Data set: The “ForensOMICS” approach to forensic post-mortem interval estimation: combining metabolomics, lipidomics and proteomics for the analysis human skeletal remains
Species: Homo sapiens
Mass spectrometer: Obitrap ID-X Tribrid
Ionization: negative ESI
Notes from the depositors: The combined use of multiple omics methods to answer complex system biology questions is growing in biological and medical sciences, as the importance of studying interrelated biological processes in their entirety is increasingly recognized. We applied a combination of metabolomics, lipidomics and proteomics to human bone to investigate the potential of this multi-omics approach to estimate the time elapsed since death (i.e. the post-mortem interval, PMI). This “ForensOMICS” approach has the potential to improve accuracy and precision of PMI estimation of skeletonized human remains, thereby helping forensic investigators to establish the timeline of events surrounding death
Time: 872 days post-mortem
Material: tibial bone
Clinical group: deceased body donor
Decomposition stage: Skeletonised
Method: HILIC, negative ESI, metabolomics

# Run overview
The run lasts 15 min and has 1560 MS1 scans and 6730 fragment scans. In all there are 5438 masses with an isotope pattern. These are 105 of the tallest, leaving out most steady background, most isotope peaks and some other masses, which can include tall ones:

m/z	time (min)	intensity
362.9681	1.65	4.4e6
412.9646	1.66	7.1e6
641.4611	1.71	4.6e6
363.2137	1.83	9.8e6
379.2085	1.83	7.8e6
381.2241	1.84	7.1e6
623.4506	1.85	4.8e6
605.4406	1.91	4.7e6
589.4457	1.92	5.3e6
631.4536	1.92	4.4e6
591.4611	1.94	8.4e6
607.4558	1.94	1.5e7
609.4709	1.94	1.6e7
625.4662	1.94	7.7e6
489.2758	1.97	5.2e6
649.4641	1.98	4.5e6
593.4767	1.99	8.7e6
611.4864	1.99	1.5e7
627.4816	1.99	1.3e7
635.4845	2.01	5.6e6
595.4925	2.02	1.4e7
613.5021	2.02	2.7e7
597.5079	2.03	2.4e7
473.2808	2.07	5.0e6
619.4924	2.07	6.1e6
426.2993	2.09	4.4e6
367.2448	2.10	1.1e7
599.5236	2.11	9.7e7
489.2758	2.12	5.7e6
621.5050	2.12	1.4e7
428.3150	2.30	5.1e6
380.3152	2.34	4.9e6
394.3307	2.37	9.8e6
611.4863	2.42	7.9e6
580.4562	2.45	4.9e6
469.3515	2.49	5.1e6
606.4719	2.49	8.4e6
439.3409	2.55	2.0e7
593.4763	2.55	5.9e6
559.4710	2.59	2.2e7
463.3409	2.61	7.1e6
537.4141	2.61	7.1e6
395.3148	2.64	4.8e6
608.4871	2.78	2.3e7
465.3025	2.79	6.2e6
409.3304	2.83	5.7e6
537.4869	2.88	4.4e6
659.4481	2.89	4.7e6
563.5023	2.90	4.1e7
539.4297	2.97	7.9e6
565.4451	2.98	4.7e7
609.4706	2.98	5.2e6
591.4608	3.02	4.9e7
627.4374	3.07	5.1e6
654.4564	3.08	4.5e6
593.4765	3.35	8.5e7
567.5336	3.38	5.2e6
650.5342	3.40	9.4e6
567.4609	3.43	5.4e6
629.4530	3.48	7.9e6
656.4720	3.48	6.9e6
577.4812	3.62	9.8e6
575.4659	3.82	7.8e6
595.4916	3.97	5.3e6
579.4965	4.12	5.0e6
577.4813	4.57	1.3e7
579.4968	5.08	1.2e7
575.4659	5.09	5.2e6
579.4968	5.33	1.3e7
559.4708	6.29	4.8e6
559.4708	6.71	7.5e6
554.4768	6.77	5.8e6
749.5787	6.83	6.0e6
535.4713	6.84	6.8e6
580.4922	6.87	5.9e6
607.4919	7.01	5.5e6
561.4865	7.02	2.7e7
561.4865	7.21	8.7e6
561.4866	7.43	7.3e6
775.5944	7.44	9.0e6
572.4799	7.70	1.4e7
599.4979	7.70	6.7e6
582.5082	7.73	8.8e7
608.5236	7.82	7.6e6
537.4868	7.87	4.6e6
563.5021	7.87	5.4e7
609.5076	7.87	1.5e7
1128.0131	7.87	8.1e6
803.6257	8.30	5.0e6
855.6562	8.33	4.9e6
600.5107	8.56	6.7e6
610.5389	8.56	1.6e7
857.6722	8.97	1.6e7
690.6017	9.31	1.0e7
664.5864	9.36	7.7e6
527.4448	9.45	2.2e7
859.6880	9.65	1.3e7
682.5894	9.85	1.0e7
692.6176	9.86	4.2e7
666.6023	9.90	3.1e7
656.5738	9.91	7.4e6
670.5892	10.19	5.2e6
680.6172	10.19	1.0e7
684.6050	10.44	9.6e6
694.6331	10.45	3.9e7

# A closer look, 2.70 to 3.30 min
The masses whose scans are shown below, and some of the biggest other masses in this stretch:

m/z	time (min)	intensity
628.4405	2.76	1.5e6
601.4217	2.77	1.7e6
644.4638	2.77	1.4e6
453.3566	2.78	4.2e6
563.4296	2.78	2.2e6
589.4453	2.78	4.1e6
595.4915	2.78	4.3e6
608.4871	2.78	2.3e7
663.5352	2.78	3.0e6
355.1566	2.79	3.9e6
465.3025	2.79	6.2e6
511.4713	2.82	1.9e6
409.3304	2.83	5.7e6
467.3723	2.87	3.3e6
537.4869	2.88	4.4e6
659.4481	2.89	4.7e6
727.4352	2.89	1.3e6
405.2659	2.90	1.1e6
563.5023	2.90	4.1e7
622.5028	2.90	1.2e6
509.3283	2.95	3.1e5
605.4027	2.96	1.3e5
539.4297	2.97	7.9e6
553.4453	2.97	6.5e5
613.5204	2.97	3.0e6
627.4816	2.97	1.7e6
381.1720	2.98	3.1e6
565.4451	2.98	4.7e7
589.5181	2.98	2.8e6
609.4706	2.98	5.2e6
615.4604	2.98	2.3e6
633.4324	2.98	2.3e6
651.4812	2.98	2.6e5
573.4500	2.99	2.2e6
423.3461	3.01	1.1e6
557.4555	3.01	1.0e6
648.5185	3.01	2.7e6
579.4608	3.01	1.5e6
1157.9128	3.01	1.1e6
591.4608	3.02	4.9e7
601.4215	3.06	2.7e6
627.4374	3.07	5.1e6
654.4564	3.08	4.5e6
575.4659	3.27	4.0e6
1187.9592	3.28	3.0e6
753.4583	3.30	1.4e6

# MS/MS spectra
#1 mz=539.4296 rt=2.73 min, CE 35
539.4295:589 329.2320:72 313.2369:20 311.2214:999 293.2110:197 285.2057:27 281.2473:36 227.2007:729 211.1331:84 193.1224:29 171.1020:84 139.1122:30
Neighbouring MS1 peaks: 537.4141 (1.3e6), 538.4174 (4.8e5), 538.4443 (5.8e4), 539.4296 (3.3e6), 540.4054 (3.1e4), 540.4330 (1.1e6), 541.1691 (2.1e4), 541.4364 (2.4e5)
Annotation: Composition C32H59O6-; not identified further. Estimated probability 0.92.
Fragment ions:
- 171.1020: C9H15O3-
- 211.1331: C12H19O3-
- 227.2007: C14H27O2-
- 293.2110: C18H29O3-
- 311.2214: C18H31O4-
- 329.2320: C18H33O5-
- 539.4295: precursor

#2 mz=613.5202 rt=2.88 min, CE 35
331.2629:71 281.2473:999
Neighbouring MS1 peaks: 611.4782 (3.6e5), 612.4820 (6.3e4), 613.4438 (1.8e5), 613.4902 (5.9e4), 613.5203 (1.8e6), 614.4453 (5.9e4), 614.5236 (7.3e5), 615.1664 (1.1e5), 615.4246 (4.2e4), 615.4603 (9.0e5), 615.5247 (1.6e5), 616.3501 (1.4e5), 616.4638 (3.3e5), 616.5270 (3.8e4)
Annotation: Tentative composition C40H69O4-. A better scan would help confirm this. Estimated probability 0.83.
Fragment ions:
- 281.2473: C18H33O2-
- 331.2629: C22H35O2-

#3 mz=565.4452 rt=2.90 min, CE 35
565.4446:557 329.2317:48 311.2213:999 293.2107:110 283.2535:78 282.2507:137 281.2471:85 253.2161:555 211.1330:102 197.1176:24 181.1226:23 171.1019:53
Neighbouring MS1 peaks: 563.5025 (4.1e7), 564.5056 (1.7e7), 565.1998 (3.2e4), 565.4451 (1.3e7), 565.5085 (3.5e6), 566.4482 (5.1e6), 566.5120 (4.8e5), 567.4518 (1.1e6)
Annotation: Composition C34H61O6-; not identified further. Estimated probability 0.98.
Fragment ions:
- 171.1019: C9H15O3-
- 211.1330: C12H19O3-
- 253.2161: C16H29O2-
- 281.2471: C18H33O2-
- 293.2107: C18H29O3-
- 311.2213: C18H31O4-
- 329.2317: C18H33O5-
- 565.4446: precursor

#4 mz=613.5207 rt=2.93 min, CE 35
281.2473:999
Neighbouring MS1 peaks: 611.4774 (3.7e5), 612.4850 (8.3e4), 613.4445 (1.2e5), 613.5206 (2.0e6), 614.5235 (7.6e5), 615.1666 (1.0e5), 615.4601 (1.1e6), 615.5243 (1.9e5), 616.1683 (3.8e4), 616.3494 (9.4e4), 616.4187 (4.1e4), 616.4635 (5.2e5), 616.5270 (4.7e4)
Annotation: Tentative composition C40H69O4-. A better scan would help confirm this. Estimated probability 0.78.
Fragment ions:
- 281.2473: C18H33O2-

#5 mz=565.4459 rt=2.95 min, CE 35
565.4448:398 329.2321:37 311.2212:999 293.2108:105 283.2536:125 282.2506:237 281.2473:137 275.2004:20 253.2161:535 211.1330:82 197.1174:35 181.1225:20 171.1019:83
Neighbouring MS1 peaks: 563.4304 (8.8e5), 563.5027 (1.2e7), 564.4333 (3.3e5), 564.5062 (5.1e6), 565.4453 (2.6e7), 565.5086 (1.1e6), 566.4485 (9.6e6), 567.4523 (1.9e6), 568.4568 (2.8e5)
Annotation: Composition C34H61O6-; not identified further. Estimated probability 0.98. Class: Fatty Acyls.
Fragment ions:
- 171.1019: C9H15O3-
- 211.1330: C12H19O3-
- 253.2161: C16H29O2-
- 281.2473: C18H33O2-
- 293.2108: C18H29O3-
- 311.2212: C18H31O4-
- 565.4448: precursor

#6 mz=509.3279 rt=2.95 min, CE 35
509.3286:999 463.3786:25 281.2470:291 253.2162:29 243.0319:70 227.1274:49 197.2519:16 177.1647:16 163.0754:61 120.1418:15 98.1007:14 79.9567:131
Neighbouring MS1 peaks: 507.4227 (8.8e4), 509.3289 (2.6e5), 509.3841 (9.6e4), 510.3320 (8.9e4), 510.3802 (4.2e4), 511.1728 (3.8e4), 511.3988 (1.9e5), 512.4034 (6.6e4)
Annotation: Likely formula C29H50O5S ([M-H]-, ion C29H49O5S-). A better scan would help confirm this. Estimated probability 0.90.
Fragment ions:
- 163.0754: C10H11O2-
- 177.1647: C13H21-
- 227.1274: C12H19O4-
- 243.0319: C10H11O5S-
- 253.2162: C16H29O2-
- 281.2470: C18H33O2-
- 509.3286: precursor
Ranked candidates for C29H50O5S [M-H]-:
- Cc1c(C)c2c(c(C)c1OS(=O)(=O)O)CCC(C)(CCCC(C)CCCC(C)CCCC(C)C)O2 (in silico): 0.16
- CCCC(CS(=O)(=O)O)Oc1c(C)c(C)c2c(c1C)CCC(C)(CCCC(C)CCCC(C)C)O2: 0.04
- other: 0.80

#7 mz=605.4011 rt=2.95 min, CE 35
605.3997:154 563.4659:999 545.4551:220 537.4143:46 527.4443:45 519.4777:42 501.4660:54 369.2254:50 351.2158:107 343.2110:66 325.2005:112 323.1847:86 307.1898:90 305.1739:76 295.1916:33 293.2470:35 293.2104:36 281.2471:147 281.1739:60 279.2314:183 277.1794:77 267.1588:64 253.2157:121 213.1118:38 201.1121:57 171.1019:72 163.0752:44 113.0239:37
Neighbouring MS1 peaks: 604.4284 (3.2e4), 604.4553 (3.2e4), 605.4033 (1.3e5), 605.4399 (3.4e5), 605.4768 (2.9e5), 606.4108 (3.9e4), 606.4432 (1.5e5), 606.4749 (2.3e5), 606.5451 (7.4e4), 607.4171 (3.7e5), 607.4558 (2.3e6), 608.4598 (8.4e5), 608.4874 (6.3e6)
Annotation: Tentative composition C35H57O8-. A better scan would help confirm this. The spectrum may be mixed.

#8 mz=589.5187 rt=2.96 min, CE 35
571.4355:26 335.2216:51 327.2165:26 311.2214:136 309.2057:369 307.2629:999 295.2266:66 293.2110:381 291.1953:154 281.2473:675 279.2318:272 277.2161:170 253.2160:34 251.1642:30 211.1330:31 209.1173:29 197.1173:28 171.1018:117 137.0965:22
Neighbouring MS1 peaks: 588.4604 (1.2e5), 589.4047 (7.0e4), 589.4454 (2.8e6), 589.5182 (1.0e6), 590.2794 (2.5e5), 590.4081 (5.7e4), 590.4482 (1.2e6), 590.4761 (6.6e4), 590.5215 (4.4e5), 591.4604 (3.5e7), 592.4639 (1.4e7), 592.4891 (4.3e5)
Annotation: Composition C38H69O4-; not identified further. Estimated probability 0.99.
Fragment ions:
- 171.1018: C9H15O3-
- 277.2161: C18H29O2-
- 279.2318: C18H31O2-
- 281.2473: C18H33O2-
- 291.1953: C18H27O3-
- 293.2110: C18H29O3-
- 295.2266: C18H31O3-
- 307.2629: C20H35O2-
- 309.2057: C18H29O4-
- 311.2214: C18H31O4-
- 335.2216: C20H31O4-

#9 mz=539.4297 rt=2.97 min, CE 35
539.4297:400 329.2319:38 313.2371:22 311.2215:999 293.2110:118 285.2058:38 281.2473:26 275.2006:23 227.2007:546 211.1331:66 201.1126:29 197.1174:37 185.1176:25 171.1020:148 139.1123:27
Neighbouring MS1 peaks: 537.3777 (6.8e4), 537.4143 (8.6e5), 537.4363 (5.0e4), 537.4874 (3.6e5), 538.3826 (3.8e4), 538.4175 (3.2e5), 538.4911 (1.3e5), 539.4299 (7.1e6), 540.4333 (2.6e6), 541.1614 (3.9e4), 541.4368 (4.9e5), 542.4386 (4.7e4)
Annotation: Composition C32H59O6-; not identified further. Estimated probability 0.92.
Fragment ions:
- 171.1020: C9H15O3-
- 211.1331: C12H19O3-
- 227.2007: C14H27O2-
- 293.2110: C18H29O3-
- 311.2215: C18H31O4-
- 539.4297: precursor

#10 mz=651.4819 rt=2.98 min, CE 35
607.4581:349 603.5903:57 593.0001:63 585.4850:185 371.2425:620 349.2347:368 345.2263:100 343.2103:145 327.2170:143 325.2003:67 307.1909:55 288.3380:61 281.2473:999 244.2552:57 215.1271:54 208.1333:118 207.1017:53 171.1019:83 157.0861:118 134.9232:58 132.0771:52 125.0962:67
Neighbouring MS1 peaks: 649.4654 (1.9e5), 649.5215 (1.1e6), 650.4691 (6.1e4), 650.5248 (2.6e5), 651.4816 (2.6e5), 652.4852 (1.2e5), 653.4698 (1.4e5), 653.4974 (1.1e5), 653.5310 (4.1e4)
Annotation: Tentative composition C38H67O8-. This ion alone may not settle the call. Estimated probability 0.66.
Fragment ions:
- 125.0962: C8H13O-
- 157.0861: C8H13O3-
- 171.1019: C9H15O3-
- 207.1017: C12H15O3-
- 215.1271: C11H19O4-
- 281.2473: C18H33O2-
- 307.1909: C18H27O4-
- 325.2003: C18H29O5-
- 327.2170: C18H31O5-
- 343.2103: C18H31O6-
- 345.2263: C18H33O6-
- 349.2347: C21H33O4-
- 371.2425: C20H35O6-
- 607.4581: C36H63O7-

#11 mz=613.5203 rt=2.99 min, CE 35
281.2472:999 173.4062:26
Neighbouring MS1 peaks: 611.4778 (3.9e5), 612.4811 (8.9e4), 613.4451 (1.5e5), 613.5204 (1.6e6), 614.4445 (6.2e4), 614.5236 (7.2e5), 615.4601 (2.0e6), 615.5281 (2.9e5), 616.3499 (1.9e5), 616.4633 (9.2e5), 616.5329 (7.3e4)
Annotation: Likely formula C40H70O4 ([M-H]-, ion C40H69O4-). A better scan would help confirm this. Estimated probability 0.75.
Fragment ions:
- 281.2472: C18H33O2-
Ranked candidates for C40H70O4 [M-H]-:
- 9-[(Z)-octadec-9-enoyl]oxydocosa-10,13,16-trienoic acid, CCCCCC=CCC=CCC=CC(CCCCCCCC(=O)O)OC(=O)CCCCCCCC=CCCCCCCCC: 0.27
- 4-octadec-9-enoyloxybut-2-ynyl octadec-9-enoate, CCCCCCCCC=CCCCCCCCC(=O)OCC#CCOC(=O)CCCCCCCC=CCCCCCCCC: 0.05
- CCCCCC=CCC=CCC=CCC=CCCCCCC(=O)OC(CCCCCCCCC)CCCCCCCC(=O)O: 0.04
- other: 0.64

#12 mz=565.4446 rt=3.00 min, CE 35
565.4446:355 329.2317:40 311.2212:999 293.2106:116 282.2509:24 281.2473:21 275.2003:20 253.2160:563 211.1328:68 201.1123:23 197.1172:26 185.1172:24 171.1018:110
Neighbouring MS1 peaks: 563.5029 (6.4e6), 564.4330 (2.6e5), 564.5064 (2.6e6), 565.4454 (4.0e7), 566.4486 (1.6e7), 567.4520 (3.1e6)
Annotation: Composition C34H61O6-; not identified further. Estimated probability 0.98.
Fragment ions:
- 171.1018: C9H15O3-
- 211.1328: C12H19O3-
- 253.2160: C16H29O2-
- 293.2106: C18H29O3-
- 311.2212: C18H31O4-
- 329.2317: C18H33O5-
- 565.4446: precursor

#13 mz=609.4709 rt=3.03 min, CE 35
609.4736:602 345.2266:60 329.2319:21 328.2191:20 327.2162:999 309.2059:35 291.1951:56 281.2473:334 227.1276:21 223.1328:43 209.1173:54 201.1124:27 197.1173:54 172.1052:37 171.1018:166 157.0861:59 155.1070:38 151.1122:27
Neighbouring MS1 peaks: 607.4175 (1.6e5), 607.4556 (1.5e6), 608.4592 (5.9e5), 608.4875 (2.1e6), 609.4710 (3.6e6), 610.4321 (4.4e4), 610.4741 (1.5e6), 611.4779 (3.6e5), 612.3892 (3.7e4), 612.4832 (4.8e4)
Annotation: Tentative composition C36H65O7-. Estimated probability 0.81.
Fragment ions:
- 157.0861: C8H13O3-
- 171.1018: C9H15O3-
- 197.1173: C11H17O3-
- 209.1173: C12H17O3-
- 223.1328: C13H19O3-
- 281.2473: C18H33O2-
- 291.1951: C18H27O3-
- 327.2162: C18H31O5-
- 345.2266: C18H33O6-
- 609.4736: precursor

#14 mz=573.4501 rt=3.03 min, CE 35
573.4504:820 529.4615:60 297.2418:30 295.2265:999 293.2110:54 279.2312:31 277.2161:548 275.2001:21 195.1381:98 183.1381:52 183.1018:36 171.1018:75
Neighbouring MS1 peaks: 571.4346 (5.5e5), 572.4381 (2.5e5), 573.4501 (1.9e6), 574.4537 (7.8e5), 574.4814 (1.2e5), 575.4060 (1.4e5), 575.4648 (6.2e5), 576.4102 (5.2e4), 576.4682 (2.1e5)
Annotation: Composition C36H61O5-; not identified further. Estimated probability 0.96.
Fragment ions:
- 171.1018: C9H15O3-
- 183.1381: C11H19O2-
- 195.1381: C12H19O2-
- 277.2161: C18H29O2-
- 293.2110: C18H29O3-
- 295.2265: C18H31O3-
- 529.4615: C35H61O3-
- 573.4504: precursor

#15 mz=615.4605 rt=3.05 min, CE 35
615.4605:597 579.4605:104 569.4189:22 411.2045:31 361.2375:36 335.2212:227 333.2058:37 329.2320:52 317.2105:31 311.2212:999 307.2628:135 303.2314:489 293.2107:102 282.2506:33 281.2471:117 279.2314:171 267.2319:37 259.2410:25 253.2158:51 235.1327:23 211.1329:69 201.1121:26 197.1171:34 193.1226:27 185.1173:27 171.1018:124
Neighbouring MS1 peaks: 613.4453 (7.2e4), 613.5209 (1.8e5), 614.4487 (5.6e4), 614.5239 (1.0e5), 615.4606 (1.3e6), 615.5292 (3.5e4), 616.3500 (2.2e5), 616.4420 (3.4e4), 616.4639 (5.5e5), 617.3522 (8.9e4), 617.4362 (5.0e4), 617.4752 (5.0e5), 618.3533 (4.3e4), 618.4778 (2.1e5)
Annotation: Tentative composition C36H64NaO6-. This ion alone may not settle the call. Estimated probability 0.88.
Fragment ions:
- 171.1018: C9H15O3-
- 211.1329: C12H19O3-
- 615.4605: precursor

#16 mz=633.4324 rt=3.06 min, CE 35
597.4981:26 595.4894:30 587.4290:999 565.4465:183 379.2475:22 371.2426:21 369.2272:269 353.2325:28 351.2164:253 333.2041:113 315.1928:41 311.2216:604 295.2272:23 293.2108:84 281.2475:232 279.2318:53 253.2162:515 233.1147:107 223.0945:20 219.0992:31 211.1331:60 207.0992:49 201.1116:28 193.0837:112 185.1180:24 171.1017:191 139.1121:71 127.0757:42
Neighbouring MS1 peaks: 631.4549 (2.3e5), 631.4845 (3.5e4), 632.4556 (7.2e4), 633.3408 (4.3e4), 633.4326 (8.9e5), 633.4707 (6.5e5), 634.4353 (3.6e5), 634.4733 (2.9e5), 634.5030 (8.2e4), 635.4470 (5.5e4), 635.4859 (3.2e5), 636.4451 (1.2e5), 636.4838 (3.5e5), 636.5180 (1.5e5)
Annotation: Composition C35H62NaO8-; not identified further. This ion alone may not settle the call. Estimated probability 0.96.
Fragment ions:
- 127.0757: C7H11O2-
- 139.1121: C9H15O-
- 171.1017: C9H15O3-
- 193.0837: C9H14NaO3-
- 207.0992: C10H16NaO3-
- 211.1331: C12H19O3-
- 233.1147: C12H18NaO3-
- 587.4290: C34H60NaO6-

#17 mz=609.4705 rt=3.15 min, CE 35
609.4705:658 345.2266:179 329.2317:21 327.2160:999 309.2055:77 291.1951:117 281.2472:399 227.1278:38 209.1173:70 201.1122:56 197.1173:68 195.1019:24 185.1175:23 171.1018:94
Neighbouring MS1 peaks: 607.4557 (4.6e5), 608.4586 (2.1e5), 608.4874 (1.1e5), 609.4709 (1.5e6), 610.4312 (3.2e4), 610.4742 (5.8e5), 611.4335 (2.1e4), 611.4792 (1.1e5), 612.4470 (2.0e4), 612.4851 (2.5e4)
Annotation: Tentative composition C36H65O7-. Estimated probability 0.81.
Fragment ions:
- 171.1018: C9H15O3-
- 197.1173: C11H17O3-
- 201.1122: C10H17O4-
- 209.1173: C12H17O3-
- 281.2472: C18H33O2-
- 291.1951: C18H27O3-
- 309.2055: C18H29O4-
- 327.2160: C18H31O5-
- 345.2266: C18H33O6-
- 609.4705: precursor

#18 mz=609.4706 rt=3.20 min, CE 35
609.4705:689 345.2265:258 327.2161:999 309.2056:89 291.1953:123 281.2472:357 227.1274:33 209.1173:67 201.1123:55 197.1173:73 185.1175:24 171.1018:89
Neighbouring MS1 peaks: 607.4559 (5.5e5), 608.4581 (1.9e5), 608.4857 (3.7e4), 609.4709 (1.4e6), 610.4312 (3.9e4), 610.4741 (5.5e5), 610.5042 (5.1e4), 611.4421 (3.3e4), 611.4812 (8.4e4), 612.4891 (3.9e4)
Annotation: Tentative composition C36H65O7-. Estimated probability 0.81.
Fragment ions:
- 171.1018: C9H15O3-
- 197.1173: C11H17O3-
- 201.1123: C10H17O4-
- 209.1173: C12H17O3-
- 281.2472: C18H33O2-
- 291.1953: C18H27O3-
- 309.2056: C18H29O4-
- 327.2161: C18H31O5-
- 345.2265: C18H33O6-
- 609.4705: precursor

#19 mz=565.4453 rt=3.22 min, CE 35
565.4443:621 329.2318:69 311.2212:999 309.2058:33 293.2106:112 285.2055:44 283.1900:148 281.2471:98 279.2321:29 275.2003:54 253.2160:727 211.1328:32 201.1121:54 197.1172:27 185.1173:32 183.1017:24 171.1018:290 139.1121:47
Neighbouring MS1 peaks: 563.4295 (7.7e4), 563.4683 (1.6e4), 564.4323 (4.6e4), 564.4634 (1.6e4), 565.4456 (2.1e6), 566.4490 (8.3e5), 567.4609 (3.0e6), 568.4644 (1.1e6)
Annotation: Composition C34H61O6-; not identified further. Estimated probability 0.98.
Fragment ions:
- 139.1121: C9H15O-
- 171.1018: C9H15O3-
- 201.1121: C10H17O4-
- 253.2160: C16H29O2-
- 275.2003: C18H27O2-
- 281.2471: C18H33O2-
- 283.1900: C16H27O4-
- 285.2055: C16H29O4-
- 293.2106: C18H29O3-
- 311.2212: C18H31O4-
- 329.2318: C18H33O5-
- 565.4443: precursor

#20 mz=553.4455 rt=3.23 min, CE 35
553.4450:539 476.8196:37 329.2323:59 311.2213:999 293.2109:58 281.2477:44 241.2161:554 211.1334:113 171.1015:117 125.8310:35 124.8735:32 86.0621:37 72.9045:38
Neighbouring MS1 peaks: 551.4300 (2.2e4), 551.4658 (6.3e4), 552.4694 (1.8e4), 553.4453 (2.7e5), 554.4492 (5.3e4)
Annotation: Tentative composition C33H61O6-. This ion alone may not settle the call. Estimated probability 0.83.
Fragment ions:
- 171.1015: C9H15O3-
- 211.1334: C12H19O3-
- 241.2161: C15H29O2-
- 281.2477: C18H33O2-
- 293.2109: C18H29O3-
- 311.2213: C18H31O4-
- 329.2323: C18H33O5-
- 553.4450: precursor

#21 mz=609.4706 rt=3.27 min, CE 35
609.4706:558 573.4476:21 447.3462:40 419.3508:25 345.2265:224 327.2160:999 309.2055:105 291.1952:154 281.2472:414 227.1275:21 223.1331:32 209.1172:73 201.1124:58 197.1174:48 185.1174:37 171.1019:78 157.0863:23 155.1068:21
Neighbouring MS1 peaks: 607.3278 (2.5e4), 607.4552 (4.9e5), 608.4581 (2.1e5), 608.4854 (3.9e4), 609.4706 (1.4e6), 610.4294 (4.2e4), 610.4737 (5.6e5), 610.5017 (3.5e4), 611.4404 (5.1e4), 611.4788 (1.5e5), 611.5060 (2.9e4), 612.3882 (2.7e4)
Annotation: Tentative composition C36H65O7-. Estimated probability 0.81.
Fragment ions:
- 171.1019: C9H15O3-
- 197.1174: C11H17O3-
- 201.1124: C10H17O4-
- 209.1172: C12H17O3-
- 281.2472: C18H33O2-
- 291.1952: C18H27O3-
- 309.2055: C18H29O4-
- 327.2160: C18H31O5-
- 345.2265: C18H33O6-
- 447.3462: C28H47O4-
- 609.4706: precursor

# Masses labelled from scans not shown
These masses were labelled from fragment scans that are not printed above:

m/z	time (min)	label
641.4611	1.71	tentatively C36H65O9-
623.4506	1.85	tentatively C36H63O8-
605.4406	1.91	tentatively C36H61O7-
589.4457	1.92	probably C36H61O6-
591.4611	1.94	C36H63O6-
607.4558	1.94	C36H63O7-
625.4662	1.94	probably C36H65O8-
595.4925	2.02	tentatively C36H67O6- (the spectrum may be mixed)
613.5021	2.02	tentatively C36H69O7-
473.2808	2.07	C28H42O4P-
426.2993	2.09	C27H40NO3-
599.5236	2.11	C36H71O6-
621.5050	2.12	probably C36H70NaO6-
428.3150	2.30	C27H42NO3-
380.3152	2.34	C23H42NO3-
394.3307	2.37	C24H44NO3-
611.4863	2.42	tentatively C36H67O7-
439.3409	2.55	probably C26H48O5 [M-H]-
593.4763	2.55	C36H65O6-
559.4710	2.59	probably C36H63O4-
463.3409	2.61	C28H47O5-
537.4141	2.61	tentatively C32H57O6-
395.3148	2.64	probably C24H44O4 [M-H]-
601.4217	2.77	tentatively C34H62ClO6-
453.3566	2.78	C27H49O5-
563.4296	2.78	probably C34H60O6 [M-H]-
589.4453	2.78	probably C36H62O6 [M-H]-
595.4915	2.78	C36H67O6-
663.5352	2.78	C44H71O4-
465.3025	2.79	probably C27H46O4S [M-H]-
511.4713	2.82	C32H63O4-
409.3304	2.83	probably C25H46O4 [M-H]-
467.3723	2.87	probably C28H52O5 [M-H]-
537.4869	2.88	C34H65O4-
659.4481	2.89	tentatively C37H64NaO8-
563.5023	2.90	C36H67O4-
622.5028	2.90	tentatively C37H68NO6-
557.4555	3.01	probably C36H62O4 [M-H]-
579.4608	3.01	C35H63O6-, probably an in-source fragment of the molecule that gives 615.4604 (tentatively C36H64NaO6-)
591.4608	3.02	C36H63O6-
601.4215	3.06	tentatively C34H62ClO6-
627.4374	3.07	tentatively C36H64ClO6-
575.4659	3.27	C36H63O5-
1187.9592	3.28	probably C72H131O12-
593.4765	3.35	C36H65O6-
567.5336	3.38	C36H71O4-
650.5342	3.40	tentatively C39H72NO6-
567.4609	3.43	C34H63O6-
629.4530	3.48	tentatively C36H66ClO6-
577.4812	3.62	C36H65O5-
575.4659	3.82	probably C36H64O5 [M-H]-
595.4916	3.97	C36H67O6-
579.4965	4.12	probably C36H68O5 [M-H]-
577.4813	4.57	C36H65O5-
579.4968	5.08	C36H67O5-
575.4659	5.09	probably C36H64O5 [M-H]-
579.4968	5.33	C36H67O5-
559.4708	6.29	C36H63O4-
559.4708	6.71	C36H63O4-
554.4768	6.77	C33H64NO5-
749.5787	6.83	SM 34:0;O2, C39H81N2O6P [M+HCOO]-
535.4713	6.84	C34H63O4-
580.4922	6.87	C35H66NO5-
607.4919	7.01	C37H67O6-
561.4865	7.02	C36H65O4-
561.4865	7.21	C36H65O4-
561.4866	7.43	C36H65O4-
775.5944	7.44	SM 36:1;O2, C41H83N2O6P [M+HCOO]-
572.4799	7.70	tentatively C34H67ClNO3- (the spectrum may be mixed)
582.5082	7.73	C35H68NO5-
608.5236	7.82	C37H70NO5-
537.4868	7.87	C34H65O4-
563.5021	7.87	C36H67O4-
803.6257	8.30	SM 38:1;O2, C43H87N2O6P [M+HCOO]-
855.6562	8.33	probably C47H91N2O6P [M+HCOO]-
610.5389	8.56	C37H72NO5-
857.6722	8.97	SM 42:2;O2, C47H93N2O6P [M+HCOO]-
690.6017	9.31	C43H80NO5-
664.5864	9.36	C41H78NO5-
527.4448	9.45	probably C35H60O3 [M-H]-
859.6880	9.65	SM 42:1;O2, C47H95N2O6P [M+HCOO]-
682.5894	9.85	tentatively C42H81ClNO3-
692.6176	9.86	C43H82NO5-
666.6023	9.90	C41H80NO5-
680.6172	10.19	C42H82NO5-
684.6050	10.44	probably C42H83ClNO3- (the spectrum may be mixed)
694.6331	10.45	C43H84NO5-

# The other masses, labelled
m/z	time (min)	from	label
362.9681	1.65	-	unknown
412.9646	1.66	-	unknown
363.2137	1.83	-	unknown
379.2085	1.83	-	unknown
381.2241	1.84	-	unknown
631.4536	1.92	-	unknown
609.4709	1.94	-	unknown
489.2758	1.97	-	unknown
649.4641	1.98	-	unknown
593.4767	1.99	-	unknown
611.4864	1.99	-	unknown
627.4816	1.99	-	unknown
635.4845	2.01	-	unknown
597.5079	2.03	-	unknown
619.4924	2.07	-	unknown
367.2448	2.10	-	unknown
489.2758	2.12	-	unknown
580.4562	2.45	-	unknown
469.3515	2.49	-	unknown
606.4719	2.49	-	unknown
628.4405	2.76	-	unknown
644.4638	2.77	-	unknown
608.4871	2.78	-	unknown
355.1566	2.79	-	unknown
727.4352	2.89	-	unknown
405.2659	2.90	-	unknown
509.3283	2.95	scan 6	probably C29H50O5S [M-H]-
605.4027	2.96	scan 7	tentatively C35H57O8- (the spectrum may be mixed)
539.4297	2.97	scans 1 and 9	C32H59O6-
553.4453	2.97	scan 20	tentatively C33H61O6-
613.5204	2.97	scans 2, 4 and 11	probably C40H70O4 [M-H]-
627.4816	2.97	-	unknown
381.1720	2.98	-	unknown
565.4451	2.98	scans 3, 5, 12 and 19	C34H61O6-
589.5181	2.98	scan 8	C38H69O4-
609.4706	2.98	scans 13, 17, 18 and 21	tentatively C36H65O7-
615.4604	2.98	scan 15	tentatively C36H64NaO6-
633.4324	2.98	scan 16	probably C35H62NaO8-
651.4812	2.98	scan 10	tentatively C38H67O8-
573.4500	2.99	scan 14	C36H61O5-
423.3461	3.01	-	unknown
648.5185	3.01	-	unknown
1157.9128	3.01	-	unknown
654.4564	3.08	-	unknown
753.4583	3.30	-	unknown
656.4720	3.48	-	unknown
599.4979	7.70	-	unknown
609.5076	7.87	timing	probably [M+HCOO]- of the molecule that gives 563.5021 (C36H68O4)
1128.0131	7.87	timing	probably [2M-H]- of the molecule that gives 563.5021 (C36H68O4)
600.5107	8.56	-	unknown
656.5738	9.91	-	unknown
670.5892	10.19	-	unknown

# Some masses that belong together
- At 7.87 min, 3 masses probably come from one molecule, C36H68O4: 563.5021 [M-H]-, 609.5076 [M+HCOO]- and 1128.0131 [2M-H]-.